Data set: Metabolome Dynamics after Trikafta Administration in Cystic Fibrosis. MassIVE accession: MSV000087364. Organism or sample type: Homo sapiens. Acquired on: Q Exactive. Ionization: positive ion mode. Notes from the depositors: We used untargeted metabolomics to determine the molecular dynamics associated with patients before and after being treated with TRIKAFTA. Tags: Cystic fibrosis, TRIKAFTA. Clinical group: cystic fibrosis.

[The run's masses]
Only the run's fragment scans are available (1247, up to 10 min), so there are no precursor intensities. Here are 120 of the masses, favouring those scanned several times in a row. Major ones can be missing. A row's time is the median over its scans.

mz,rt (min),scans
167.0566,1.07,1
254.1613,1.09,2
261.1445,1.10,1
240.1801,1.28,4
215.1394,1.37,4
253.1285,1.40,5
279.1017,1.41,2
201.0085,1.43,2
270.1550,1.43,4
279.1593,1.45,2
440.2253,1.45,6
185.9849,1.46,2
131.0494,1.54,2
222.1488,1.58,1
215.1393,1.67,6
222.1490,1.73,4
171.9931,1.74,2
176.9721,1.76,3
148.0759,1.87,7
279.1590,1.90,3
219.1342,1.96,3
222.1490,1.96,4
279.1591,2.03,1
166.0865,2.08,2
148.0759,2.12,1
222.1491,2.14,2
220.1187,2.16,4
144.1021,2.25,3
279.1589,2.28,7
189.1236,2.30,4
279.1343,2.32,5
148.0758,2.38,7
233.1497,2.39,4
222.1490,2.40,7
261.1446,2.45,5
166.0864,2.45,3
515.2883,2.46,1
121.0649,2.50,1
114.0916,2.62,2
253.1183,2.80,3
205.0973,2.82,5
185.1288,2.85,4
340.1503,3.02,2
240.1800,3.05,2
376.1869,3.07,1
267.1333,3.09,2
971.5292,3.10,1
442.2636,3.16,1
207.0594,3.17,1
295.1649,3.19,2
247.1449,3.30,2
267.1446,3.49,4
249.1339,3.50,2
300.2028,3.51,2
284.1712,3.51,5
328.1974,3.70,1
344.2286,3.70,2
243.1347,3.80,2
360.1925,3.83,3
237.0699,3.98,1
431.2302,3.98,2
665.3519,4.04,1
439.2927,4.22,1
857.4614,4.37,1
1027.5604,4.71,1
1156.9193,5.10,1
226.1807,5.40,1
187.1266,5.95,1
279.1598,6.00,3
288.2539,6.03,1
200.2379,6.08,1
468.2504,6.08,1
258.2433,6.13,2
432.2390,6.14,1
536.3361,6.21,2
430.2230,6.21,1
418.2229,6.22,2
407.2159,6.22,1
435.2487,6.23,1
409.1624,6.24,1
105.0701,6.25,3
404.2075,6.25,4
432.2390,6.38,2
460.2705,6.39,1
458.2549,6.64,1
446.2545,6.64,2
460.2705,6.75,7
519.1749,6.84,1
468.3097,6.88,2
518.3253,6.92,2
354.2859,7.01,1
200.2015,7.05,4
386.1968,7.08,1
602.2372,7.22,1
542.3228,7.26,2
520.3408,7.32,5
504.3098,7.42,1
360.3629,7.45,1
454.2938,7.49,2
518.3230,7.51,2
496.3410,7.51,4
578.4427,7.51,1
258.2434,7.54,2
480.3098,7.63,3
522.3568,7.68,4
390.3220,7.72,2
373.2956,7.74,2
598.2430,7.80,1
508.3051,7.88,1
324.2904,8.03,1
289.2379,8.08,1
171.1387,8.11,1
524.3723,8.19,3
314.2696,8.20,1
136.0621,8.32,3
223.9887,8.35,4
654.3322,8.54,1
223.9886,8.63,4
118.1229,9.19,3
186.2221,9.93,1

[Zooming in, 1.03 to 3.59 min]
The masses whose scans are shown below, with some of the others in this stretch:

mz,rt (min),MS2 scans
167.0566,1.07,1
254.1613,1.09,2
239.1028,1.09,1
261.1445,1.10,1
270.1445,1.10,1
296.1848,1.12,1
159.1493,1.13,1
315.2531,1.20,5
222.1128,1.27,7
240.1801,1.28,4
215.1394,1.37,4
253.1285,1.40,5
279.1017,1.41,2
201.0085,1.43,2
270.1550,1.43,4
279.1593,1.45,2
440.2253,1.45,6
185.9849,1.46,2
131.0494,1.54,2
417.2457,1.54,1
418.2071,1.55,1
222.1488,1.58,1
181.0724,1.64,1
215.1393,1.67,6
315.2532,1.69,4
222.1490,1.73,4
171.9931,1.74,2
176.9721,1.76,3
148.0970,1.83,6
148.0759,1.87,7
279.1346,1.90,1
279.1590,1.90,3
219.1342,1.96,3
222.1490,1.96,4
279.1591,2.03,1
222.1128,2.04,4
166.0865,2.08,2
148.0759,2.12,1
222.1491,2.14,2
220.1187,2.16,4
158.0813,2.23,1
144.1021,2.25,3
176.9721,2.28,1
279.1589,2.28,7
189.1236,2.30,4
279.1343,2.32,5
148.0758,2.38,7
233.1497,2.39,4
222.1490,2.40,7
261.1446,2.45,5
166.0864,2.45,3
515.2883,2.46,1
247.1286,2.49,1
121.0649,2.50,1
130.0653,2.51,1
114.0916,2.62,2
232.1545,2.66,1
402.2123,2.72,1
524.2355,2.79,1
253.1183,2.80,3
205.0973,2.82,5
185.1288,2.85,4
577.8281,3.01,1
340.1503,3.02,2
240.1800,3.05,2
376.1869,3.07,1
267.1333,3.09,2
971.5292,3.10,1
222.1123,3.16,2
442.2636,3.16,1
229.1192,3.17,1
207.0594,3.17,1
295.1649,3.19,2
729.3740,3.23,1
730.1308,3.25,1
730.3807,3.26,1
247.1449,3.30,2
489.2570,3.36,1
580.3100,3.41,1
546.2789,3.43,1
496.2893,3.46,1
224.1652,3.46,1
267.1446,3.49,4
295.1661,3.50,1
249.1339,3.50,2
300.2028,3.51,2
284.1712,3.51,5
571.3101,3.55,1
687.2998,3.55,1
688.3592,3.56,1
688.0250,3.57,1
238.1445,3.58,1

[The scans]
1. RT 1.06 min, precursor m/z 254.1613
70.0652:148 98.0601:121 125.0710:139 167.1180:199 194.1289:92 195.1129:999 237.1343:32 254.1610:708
Tentatively Verpacamide A, NC(N)=NCCCC1NC(=O)C2CCCN2C1=O or a related isomer (C11H19N5O2, [M+H]+). (p = 0.60).
Peak formulas, by exact mass: 70.0652: C4H8N+; 98.0601: C5H8NO+; 125.0710: C6H9N2O+; 167.1180: C9H15N2O+; 194.1289: C10H16N3O+; 195.1129: C10H15N2O2+; 254.1610: C11H20N5O2+ precursor

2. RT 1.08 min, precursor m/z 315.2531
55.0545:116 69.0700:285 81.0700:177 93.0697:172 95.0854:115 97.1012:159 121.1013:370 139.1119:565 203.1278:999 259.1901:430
C18H34O4, seen as [M+H]+. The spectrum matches Dibutyl sebacate, CCCCOC(=O)CCCCCCCCC(=O)OCCCC (MSI level 2).
Peak formulas, by exact mass: 55.0545: C4H7+; 69.0700: C5H9+; 81.0700: C6H9+; 93.0697: C7H9+; 95.0854: C7H11+; 97.1012: C7H13+; 121.1013: C9H13+; 139.1119: C9H15O+; 203.1278: C10H19O4+; 259.1901: C14H27O4+

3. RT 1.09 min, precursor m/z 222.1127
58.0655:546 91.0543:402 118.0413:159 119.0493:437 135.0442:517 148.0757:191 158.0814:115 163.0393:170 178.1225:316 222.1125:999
Composition C12H16NO3+; not identified further. (p = 1.00).
Peak formulas, by exact mass: 58.0655: C3H8N+; 91.0543: C7H7+; 118.0413: C8H6O+•; 119.0493: C8H7O+; 135.0442: C8H7O2+; 148.0757: C9H10NO+; 158.0814: C7H12NO3+; 163.0393: C9H7O3+; 178.1225: C11H16NO+; 222.1125: C12H16NO3+ precursor

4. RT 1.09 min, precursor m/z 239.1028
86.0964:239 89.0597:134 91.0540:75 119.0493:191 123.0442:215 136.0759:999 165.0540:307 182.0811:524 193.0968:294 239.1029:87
Gly-Tyr, C11H14N2O4, [M+H]+, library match (level 2). SMILES NCC(=O)NC(Cc1ccc(O)cc1)C(=O)O.
Peak formulas, by exact mass: 91.0540: C7H7+ benzyl/tropylium; 119.0493: C8H7O+; 123.0442: C7H7O2+; 136.0759: C8H10NO+ tyrosine immonium; 165.0540: C9H9O3+; 182.0811: C9H12NO3+; 193.0968: C10H13N2O2+; 239.1029: C11H15N2O4+ precursor

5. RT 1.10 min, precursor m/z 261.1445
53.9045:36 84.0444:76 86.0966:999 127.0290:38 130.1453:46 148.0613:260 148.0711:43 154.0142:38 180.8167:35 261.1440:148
Likely Leu-Glu, CC(C)CC(N)C(=O)NC(CCC(=O)O)C(=O)O or a close isomer (C11H20N2O5, [M+H]+). (p = 0.86).
Peak formulas, by exact mass: 84.0444: C4H6NO+; 86.0966: C5H12N+; 148.0613: C5H10NO4+; 261.1440: C11H21N2O5+ precursor

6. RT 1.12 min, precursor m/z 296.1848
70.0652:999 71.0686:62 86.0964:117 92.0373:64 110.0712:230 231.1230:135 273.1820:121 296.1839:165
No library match. Formula: undetermined. Fragments with one fitting formula: 110.0712 C5H8N3+, 86.0964 C5H12N+, 70.0652 C4H8N+.

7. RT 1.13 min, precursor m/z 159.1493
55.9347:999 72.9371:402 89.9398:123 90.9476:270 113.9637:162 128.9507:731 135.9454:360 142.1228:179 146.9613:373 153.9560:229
Likely inorganic or metal-containing ion. (p = 0.80)

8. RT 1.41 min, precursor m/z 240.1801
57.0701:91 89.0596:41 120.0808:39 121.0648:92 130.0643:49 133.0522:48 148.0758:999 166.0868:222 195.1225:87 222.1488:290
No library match. Formula: undetermined. Fragments with one fitting formula: 57.0701 C4H9+.

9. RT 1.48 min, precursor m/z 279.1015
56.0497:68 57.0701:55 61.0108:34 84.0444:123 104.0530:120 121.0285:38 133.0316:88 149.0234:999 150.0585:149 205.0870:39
[M+H]+ of C10H18N2O5S, probably gamma-Glutamylmethionine, CSCCC(NC(=O)CCC(N)C(=O)O)C(=O)O. (p = 0.71). Class: Carboxylic acids and derivatives.
Candidates for C10H18N2O5S [M+H]+, with the chance of each: 0.71 gamma-Glutamylmethionine, CSCCC(NC(=O)CCC(N)C(=O)O)C(=O)O; 0.29 other
Peak formulas, by exact mass: 56.0497: C3H6N+; 57.0701: C4H9+; 84.0444: C4H6NO+; 104.0530: C4H10NS+; 133.0316: C5H9O2S+; 149.0234: C8H5O3+; 150.0585: C5H12NO2S+

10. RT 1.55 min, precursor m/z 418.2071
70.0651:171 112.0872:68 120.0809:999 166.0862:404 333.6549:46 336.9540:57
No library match. Formula: undetermined. Fragments with one fitting formula: 120.0809 C8H10N+, 112.0872 C5H10N3+, 70.0651 C4H8N+.

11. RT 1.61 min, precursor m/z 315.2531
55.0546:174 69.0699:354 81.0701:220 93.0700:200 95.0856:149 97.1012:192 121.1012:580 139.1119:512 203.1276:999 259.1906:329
Dibutyl sebacate, C18H34O4, [M+H]+, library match (level 2). SMILES CCCCOC(=O)CCCCCCCCC(=O)OCCCC.
Peak formulas, by exact mass: 55.0546: C4H7+; 69.0699: C5H9+; 81.0701: C6H9+; 93.0700: C7H9+; 95.0856: C7H11+; 97.1012: C7H13+; 121.1012: C9H13+; 139.1119: C9H15O+; 203.1276: C10H19O4+; 259.1906: C14H27O4+

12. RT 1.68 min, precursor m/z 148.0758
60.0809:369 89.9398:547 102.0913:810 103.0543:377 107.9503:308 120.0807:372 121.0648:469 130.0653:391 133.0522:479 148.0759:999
Composition C9H10NO+; not identified further.

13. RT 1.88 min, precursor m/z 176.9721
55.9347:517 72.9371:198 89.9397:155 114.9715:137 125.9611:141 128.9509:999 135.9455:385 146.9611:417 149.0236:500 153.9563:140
Likely inorganic or metal-containing ion. (p = 0.80)

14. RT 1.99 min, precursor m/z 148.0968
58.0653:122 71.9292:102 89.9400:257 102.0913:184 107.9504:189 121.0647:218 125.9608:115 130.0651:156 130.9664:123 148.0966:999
Composition C6H14NO3+; not identified further. A better scan would help confirm this.

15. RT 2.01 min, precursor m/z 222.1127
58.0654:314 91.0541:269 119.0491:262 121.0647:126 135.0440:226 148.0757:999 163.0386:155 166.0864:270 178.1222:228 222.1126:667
Composition C12H16NO3+; not identified further. (p = 0.99).
Peak formulas, by exact mass: 58.0654: C3H8N+; 91.0541: C7H7+; 119.0491: C8H7O+; 121.0647: C8H9O+; 135.0440: C8H7O2+; 148.0757: C9H10NO+; 163.0386: C9H7O3+; 166.0864: C9H12NO2+; 178.1222: C11H16NO+; 222.1126: C12H16NO3+ precursor

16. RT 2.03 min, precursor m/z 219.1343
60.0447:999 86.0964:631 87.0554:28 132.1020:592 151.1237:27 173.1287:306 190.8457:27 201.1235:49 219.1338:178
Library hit: Serylleucine; C9H18N2O4; [M+H]+; CC(C)CC(NC(=O)C(N)CO)C(=O)O. Regioisomers cannot be ruled out by MS2.
Peak formulas, by exact mass: 60.0447: C2H6NO+; 86.0964: C5H12N+; 87.0554: C3H7N2O+; 132.1020: C6H14NO2+; 173.1287: C8H17N2O2+; 201.1235: C9H17N2O3+; 219.1338: C9H19N2O4+ precursor

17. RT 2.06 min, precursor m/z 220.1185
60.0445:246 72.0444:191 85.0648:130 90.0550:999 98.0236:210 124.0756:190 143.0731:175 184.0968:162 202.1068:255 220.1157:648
C9H17NO5, [M+H]+: pantothenic acid or an isomer (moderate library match). CC(C)(CO)C(O)C(=O)NCCC(=O)O.
Peak formulas, by exact mass: 72.0444: C3H6NO+; 85.0648: C5H9O+; 90.0550: C3H8NO2+; 98.0236: C4H4NO2+; 124.0756: C7H10NO+; 184.0968: C9H14NO3+; 202.1068: C9H16NO4+; 220.1157: C9H18NO5+ precursor

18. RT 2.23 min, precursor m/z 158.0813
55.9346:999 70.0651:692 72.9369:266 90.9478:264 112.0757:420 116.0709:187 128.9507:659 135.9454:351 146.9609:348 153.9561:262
Composition C7H12NO3+; not identified further. Some main peaks are unassigned, so the spectrum may be mixed.

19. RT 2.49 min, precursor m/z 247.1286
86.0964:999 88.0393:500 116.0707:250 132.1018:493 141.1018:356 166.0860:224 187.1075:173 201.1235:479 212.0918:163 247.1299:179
Formula C10H18N2O5, ion [M+H]+. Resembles aspartylleucine (CC(C)CC(NC(=O)C(N)CC(=O)O)C(=O)O) but not peak for peak; possibly an isomer.
Peak formulas, by exact mass: 86.0964: C5H12N+; 88.0393: C3H6NO2+; 116.0707: C5H10NO2+; 132.1018: C6H14NO2+; 141.1018: C7H13N2O+; 166.0860: C9H12NO2+; 187.1075: C8H15N2O3+; 201.1235: C9H17N2O3+; 212.0918: C10H14NO4+; 247.1299: C10H19N2O5+ precursor

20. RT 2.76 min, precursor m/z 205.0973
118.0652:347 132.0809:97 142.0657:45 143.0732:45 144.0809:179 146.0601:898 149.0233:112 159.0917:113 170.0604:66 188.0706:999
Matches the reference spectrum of Tryptophan. Formula C11H12N2O2, ion [M+H]+, structure NC(Cc1c[nH]c2ccccc12)C(=O)O.
Peak formulas, by exact mass: 118.0652: C8H8N+; 132.0809: C9H10N+; 142.0657: C10H8N+; 144.0809: C10H10N+; 146.0601: C9H8NO+; 159.0917: C10H11N2+ tryptophan immonium; 170.0604: C11H8NO+; 188.0706: C11H10NO2+

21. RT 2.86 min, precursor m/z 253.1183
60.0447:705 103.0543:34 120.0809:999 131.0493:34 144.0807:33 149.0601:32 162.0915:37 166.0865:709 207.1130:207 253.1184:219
Level 3: C12H16N2O4 | [M+H]+ | Ser-phe or isomer | NC(CO)C(=O)NC(Cc1ccccc1)C(=O)O.
Peak formulas, by exact mass: 60.0447: C2H6NO+; 120.0809: C8H10N+; 131.0493: C9H7O+; 144.0807: C10H10N+; 149.0601: C9H9O2+; 162.0915: C10H12NO+; 166.0865: C9H12NO2+; 207.1130: C11H15N2O2+; 253.1184: C12H17N2O4+ precursor

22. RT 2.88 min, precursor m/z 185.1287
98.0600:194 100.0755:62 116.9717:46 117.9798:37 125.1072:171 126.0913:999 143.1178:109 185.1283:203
[M+H]+ of C9H16N2O2, probably N-[3-(2-oxopyrrolidin-1-yl)propyl]acetamide, CC(=O)NCCCN1CCCC1=O. (p = 0.77).
Candidates for C9H16N2O2 [M+H]+, with the chance of each: 0.77 N-[3-(2-oxopyrrolidin-1-yl)propyl]acetamide, CC(=O)NCCCN1CCCC1=O; 0.23 other
Peak formulas, by exact mass: 98.0600: C5H8NO+; 100.0755: C5H10NO+; 125.1072: C7H13N2+; 126.0913: C7H12NO+; 143.1178: C7H15N2O+; 185.1283: C9H17N2O2+ precursor

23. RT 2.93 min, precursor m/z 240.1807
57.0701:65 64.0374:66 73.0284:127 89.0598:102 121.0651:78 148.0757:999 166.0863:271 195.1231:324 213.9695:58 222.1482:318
Tentative composition C10H26NO5+. A better scan would help confirm this. Some main peaks are unassigned, so the spectrum may be mixed.

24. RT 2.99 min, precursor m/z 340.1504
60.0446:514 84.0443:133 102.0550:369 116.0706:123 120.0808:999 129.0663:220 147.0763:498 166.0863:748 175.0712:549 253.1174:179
Tentatively Ser-Ser-Phe, NC(CO)C(=O)NC(CO)C(=O)NC(Cc1ccccc1)C(=O)O or a related isomer (C15H21N3O6, [M+H]+). (p = 0.61). Class: Polypeptides.
Peak formulas, by exact mass: 60.0446: C2H6NO+; 84.0443: C4H6NO+; 102.0550: C4H8NO2+; 116.0706: C5H10NO2+; 120.0808: C8H10N+; 129.0663: C5H9N2O2+; 147.0763: C5H11N2O3+; 166.0863: C9H12NO2+; 175.0712: C6H11N2O4+

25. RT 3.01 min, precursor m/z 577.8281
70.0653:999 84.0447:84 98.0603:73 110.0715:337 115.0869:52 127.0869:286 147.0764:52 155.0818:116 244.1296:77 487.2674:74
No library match. Formula: undetermined. Fragments with one fitting formula: 155.0818 C7H11N2O2+, 147.0764 C5H11N2O3+, 127.0869 C6H11N2O+, 115.0869 C5H11N2O+, 110.0715 C5H8N3+, 98.0603 C5H8NO+, 84.0447 C4H6NO+, 70.0653 C4H8N+.

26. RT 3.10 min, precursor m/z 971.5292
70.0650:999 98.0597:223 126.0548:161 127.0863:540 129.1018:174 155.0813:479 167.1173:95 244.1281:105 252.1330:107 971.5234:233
Tentative composition C45H71N12O12+. (p = 0.70).
Candidates for C45H70N12O12 [M+H]+, with the chance of each: 0.11 NCCCCC(NC(=O)CNC(=O)C1CCCN1C(=O)C1CCCN1C(=O)C1CCCN1C(=O)C1CCCN1C(=O)C1CCCN1C(=O)CN)C(=O)N1CCCC1C(=O)NC(CCC(N)=O)C(=O)O (in silico); 0.89 other
Peak formulas, by exact mass: 70.0650: C4H8N+; 98.0597: C5H8NO+; 126.0548: C6H8NO2+; 127.0863: C6H11N2O+; 129.1018: C6H13N2O+; 155.0813: C7H11N2O2+; 167.1173: C9H15N2O+; 244.1281: C8H16N6O3+•; 971.5234: C45H71N12O12+ precursor

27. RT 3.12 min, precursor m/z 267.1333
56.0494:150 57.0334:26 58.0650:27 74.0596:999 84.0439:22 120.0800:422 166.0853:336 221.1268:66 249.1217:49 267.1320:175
[M+H]+ of H-Thr-Phe-OH (C13H18N2O4); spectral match. CC(O)C(N)C(=O)NC(Cc1ccccc1)C(=O)O.
Peak formulas, by exact mass: 56.0494: C3H6N+; 57.0334: C3H5O+; 58.0650: C3H8N+; 74.0596: C3H8NO+; 84.0439: C4H6NO+; 120.0800: C8H10N+ phenylalanine immonium; 267.1320: C13H19N2O4+ precursor

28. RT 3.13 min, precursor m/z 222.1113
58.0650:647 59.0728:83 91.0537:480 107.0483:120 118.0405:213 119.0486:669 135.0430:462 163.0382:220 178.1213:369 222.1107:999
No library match. Formula: undetermined. Mass differences fit CO2 to 178.1213, C3H9N to 163.0382. Fragments with one fitting formula: 91.0537 C7H7+, 58.0650 C3H8N+.

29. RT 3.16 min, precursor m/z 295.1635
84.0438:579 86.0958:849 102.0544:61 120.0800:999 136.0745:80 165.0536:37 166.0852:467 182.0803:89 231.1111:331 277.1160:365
Tentative composition C13H24N2NaO4+. This ion alone may not settle the call. (p = 0.72).
Peak formulas, by exact mass: 84.0438: C4H6NO+; 86.0958: C5H12N+; 102.0544: C4H8NO2+; 120.0800: C8H10N+

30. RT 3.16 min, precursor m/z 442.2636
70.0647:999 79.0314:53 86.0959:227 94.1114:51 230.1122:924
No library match. Tentative formulas, best first: C23H40NO5S+, score 0.29. Fragments with one fitting formula: 86.0959 C5H12N+, 70.0647 C4H8N+.

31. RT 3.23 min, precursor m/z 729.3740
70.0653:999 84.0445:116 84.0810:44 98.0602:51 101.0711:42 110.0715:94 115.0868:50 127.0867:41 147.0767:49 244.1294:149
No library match. Formula: undetermined. Fragments with one fitting formula: 115.0868 C5H11N2O+, 110.0715 C5H8N3+, 98.0602 C5H8NO+, 84.0445 C4H6NO+, 70.0653 C4H8N+.

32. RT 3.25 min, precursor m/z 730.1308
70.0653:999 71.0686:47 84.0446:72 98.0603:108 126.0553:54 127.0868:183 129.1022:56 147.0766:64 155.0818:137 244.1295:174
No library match. Formula: undetermined. Fragments with one fitting formula: 155.0818 C7H11N2O2+, 147.0766 C5H11N2O3+, 129.1022 C6H13N2O+, 127.0868 C6H11N2O+, 126.0553 C6H8NO2+, 98.0603 C5H8NO+, 84.0446 C4H6NO+, 70.0653 C4H8N+.

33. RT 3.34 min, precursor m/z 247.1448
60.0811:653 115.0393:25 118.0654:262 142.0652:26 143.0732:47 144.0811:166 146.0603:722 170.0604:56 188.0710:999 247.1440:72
[M+H]+ of Hypaphorine (C14H18N2O2); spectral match. C[N+](C)(C)C(Cc1c[nH]c2ccccc12)C(=O)[O-].
Peak formulas, by exact mass: 60.0811: C3H10N+ protonated trimethylamine; 118.0654: C8H8N+; 142.0652: C10H8N+; 144.0811: C10H10N+; 146.0603: C9H8NO+; 170.0604: C11H8NO+; 188.0710: C11H10NO2+; 247.1440: C14H19N2O2+ precursor

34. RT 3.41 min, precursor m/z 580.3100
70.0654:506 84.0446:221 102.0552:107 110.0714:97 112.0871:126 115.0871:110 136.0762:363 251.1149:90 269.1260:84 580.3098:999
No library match. Formula: undetermined. Fragments with one fitting formula: 136.0762 C8H10NO+, 115.0871 C5H11N2O+, 112.0871 C5H10N3+, 110.0714 C5H8N3+, 102.0552 C4H8NO2+, 84.0446 C4H6NO+, 70.0654 C4H8N+.

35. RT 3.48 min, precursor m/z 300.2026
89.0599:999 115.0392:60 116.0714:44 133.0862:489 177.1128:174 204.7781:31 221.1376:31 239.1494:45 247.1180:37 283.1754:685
Hexaethylene glycol, OCCOCCOCCOCCOCCOCCO; C12H26O7, [M+NH4]+. No standard was run. (p = 0.93).
Candidates for C12H26O7 [M+NH4]+, with the chance of each: 0.93 Hexaethylene glycol, OCCOCCOCCOCCOCCOCCO; 0.07 other
Peak formulas, by exact mass: 89.0599: C4H9O2+; 115.0392: C5H7O3+; 133.0862: C6H13O3+; 239.1494: C10H23O6+; 283.1754: C12H27O7+

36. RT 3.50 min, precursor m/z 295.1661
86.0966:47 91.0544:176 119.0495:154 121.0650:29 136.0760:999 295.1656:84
[M+H]+ of C15H22N2O4: H-Tyr-Leu-OH, CC(C)CC(NC(=O)C(N)Cc1ccc(O)cc1)C(=O)O, or an isomer much like it. (p = 0.95). Class: Carboxylic acids and derivatives.
Candidates for C15H22N2O4 [M+H]+, with the chance of each: 0.40 H-Tyr-Leu-OH, CC(C)CC(NC(=O)C(N)Cc1ccc(O)cc1)C(=O)O; 0.09 H-Tyr-Ile-OH, CCC(C)C(NC(=O)C(N)Cc1ccc(O)cc1)C(=O)O; 0.51 other
Peak formulas, by exact mass: 86.0966: C5H12N+; 91.0544: C7H7+; 119.0495: C8H7O+; 136.0760: C8H10NO+; 295.1656: C15H23N2O4+ precursor

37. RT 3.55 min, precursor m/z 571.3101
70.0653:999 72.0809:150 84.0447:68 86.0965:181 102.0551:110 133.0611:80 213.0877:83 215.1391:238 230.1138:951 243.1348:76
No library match. Formula: undetermined. Fragments with one fitting formula: 102.0551 C4H8NO2+, 86.0965 C5H12N+, 84.0447 C4H6NO+, 72.0809 C4H10N+, 70.0653 C4H8N+.

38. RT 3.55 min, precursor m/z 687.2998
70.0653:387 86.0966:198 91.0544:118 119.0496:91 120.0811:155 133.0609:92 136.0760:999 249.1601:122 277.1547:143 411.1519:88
C32H43N6O11+; most likely C32H42N6O11 as [M+H]+. No structure assigned. A better scan would help confirm this. (p = 0.91).
Peak formulas, by exact mass: 70.0653: C4H8N+; 86.0966: C5H12N+; 91.0544: C7H7+; 119.0496: C8H7O+; 120.0811: C8H10N+; 133.0609: C4H9N2O3+; 136.0760: C8H10NO+; 249.1601: C14H21N2O2+; 277.1547: C15H21N2O3+; 411.1519: C17H23N4O8+

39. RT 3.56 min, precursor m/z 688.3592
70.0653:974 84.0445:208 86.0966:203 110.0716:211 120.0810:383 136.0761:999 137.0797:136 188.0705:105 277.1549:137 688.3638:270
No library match. Formula: undetermined. Fragments with one fitting formula: 136.0761 C8H10NO+, 120.0810 C8H10N+, 110.0716 C5H8N3+, 86.0966 C5H12N+, 84.0445 C4H6NO+, 70.0653 C4H8N+.

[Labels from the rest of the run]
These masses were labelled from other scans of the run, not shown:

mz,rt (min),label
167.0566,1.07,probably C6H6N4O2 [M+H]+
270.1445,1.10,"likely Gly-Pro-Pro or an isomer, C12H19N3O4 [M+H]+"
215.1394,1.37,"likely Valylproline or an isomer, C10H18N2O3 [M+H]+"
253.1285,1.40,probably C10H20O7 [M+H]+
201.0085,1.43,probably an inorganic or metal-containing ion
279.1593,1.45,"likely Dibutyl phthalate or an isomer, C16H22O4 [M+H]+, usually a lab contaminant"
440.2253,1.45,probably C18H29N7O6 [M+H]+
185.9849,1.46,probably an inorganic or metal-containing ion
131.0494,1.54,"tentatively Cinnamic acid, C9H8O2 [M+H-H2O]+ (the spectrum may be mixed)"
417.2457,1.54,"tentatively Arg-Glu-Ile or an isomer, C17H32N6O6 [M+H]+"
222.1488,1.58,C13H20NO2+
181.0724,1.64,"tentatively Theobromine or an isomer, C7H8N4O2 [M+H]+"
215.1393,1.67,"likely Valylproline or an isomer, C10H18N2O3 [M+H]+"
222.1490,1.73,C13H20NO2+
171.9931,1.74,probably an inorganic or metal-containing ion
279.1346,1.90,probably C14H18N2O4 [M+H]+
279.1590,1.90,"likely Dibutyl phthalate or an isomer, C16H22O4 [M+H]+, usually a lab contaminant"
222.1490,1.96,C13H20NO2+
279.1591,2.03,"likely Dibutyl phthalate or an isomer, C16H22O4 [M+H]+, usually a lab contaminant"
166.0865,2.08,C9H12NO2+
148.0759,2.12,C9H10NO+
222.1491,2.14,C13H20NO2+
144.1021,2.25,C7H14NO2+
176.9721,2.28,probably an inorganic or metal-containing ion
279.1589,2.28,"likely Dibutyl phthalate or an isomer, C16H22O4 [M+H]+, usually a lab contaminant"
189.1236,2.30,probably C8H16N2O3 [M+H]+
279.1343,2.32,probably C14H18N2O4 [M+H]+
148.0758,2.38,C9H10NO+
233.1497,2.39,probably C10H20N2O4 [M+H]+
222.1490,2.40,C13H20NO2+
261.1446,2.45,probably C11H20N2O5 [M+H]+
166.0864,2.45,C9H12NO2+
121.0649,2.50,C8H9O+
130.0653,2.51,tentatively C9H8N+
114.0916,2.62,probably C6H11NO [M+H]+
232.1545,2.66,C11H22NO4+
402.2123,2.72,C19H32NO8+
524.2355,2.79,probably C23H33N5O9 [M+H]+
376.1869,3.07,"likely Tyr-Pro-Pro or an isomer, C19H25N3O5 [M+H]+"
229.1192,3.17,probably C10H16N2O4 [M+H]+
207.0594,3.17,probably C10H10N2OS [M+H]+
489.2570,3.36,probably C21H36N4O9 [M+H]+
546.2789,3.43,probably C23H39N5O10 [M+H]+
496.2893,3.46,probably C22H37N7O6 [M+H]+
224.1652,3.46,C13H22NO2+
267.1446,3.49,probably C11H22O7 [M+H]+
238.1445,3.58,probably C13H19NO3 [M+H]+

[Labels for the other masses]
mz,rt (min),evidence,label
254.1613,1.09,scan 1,"tentatively Verpacamide A or an isomer, C11H19N5O2 [M+H]+"
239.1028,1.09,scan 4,"putatively Gly-Tyr, C11H14N2O4 [M+H]+"
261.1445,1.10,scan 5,"likely Leu-Glu or an isomer, C11H20N2O5 [M+H]+"
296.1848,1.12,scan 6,not assigned
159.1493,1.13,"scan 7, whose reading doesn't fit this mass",not assigned
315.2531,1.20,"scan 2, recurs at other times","putatively Dibutyl sebacate, C18H34O4 [M+H]+, usually a lab contaminant (perhaps background, or a peak's tail)"
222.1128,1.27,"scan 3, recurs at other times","C12H16NO3+ (perhaps background, or a peak's tail)"
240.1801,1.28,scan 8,not assigned
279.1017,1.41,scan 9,"likely gamma-Glutamylmethionine, C10H18N2O5S [M+H]+"
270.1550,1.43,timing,probably [M+NH4]+ of the molecule that gives 253.1285 (C10H20O7)
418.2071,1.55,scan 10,not assigned
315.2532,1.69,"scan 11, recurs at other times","putatively Dibutyl sebacate, C18H34O4 [M+H]+, usually a lab contaminant (perhaps background, or a peak's tail)"
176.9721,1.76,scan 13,probably an inorganic or metal-containing ion
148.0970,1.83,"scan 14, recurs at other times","probably C6H14NO3+ (perhaps background, or a peak's tail)"
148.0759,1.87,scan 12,probably C9H10NO+
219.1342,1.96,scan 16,"putatively Serylleucine or an isomer, C9H18N2O4 [M+H]+"
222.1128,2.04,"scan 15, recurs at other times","C12H16NO3+ (perhaps background, or a peak's tail)"
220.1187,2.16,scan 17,"tentatively pantothenic acid or an isomer, C9H17NO5 [M+H]+"
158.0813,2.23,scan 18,probably C7H12NO3+ (the spectrum may be mixed)
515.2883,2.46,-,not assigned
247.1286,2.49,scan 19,"tentatively aspartylleucine or an isomer, C10H18N2O5 [M+H]+"
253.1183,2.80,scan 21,"tentatively Ser-phe or an isomer, C12H16N2O4 [M+H]+"
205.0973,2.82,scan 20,"putatively Tryptophan, C11H12N2O2 [M+H]+"
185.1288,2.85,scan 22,"likely N-[3-(2-oxopyrrolidin-1-yl)propyl]acetamide, C9H16N2O2 [M+H]+"
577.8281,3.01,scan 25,not assigned
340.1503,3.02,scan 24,"tentatively Ser-Ser-Phe or an isomer, C15H21N3O6 [M+H]+"
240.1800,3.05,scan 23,tentatively C10H26NO5+ (the spectrum may be mixed)
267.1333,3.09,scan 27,"putatively H-Thr-Phe-OH, C13H18N2O4 [M+H]+"
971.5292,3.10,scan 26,tentatively C45H71N12O12+
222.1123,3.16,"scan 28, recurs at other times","not assigned (perhaps background, or a peak's tail)"
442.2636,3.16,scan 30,not assigned
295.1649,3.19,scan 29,tentatively C13H24N2NaO4+
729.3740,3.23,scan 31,not assigned
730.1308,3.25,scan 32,not assigned
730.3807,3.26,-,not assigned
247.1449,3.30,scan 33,"putatively Hypaphorine, C14H18N2O2 [M+H]+"
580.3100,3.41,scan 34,not assigned
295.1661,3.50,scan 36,"H-Tyr-Leu-OH or an isomer, C15H22N2O4 [M+H]+"
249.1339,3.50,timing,probably [M+H-H2O]+ of the molecule that gives 267.1446 (C11H22O7)
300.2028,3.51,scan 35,"Hexaethylene glycol, C12H26O7 [M+NH4]+, usually a lab contaminant"
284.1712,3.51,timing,probably [M+NH4]+ of the molecule that gives 267.1446 (C11H22O7)
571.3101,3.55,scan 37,not assigned
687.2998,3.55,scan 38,probably C32H42N6O11 [M+H]+
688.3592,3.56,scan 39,not assigned
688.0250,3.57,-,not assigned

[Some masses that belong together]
- At 1.40 min, 2 masses probably come from one molecule, C10H20O7: 253.1285 [M+H]+ and 270.1550 [M+NH4]+.
- At 3.49 min, 3 masses probably come from one molecule, C11H22O7: 267.1446 [M+H]+, 284.1712 [M+NH4]+ and 249.1339 [M+H-H2O]+.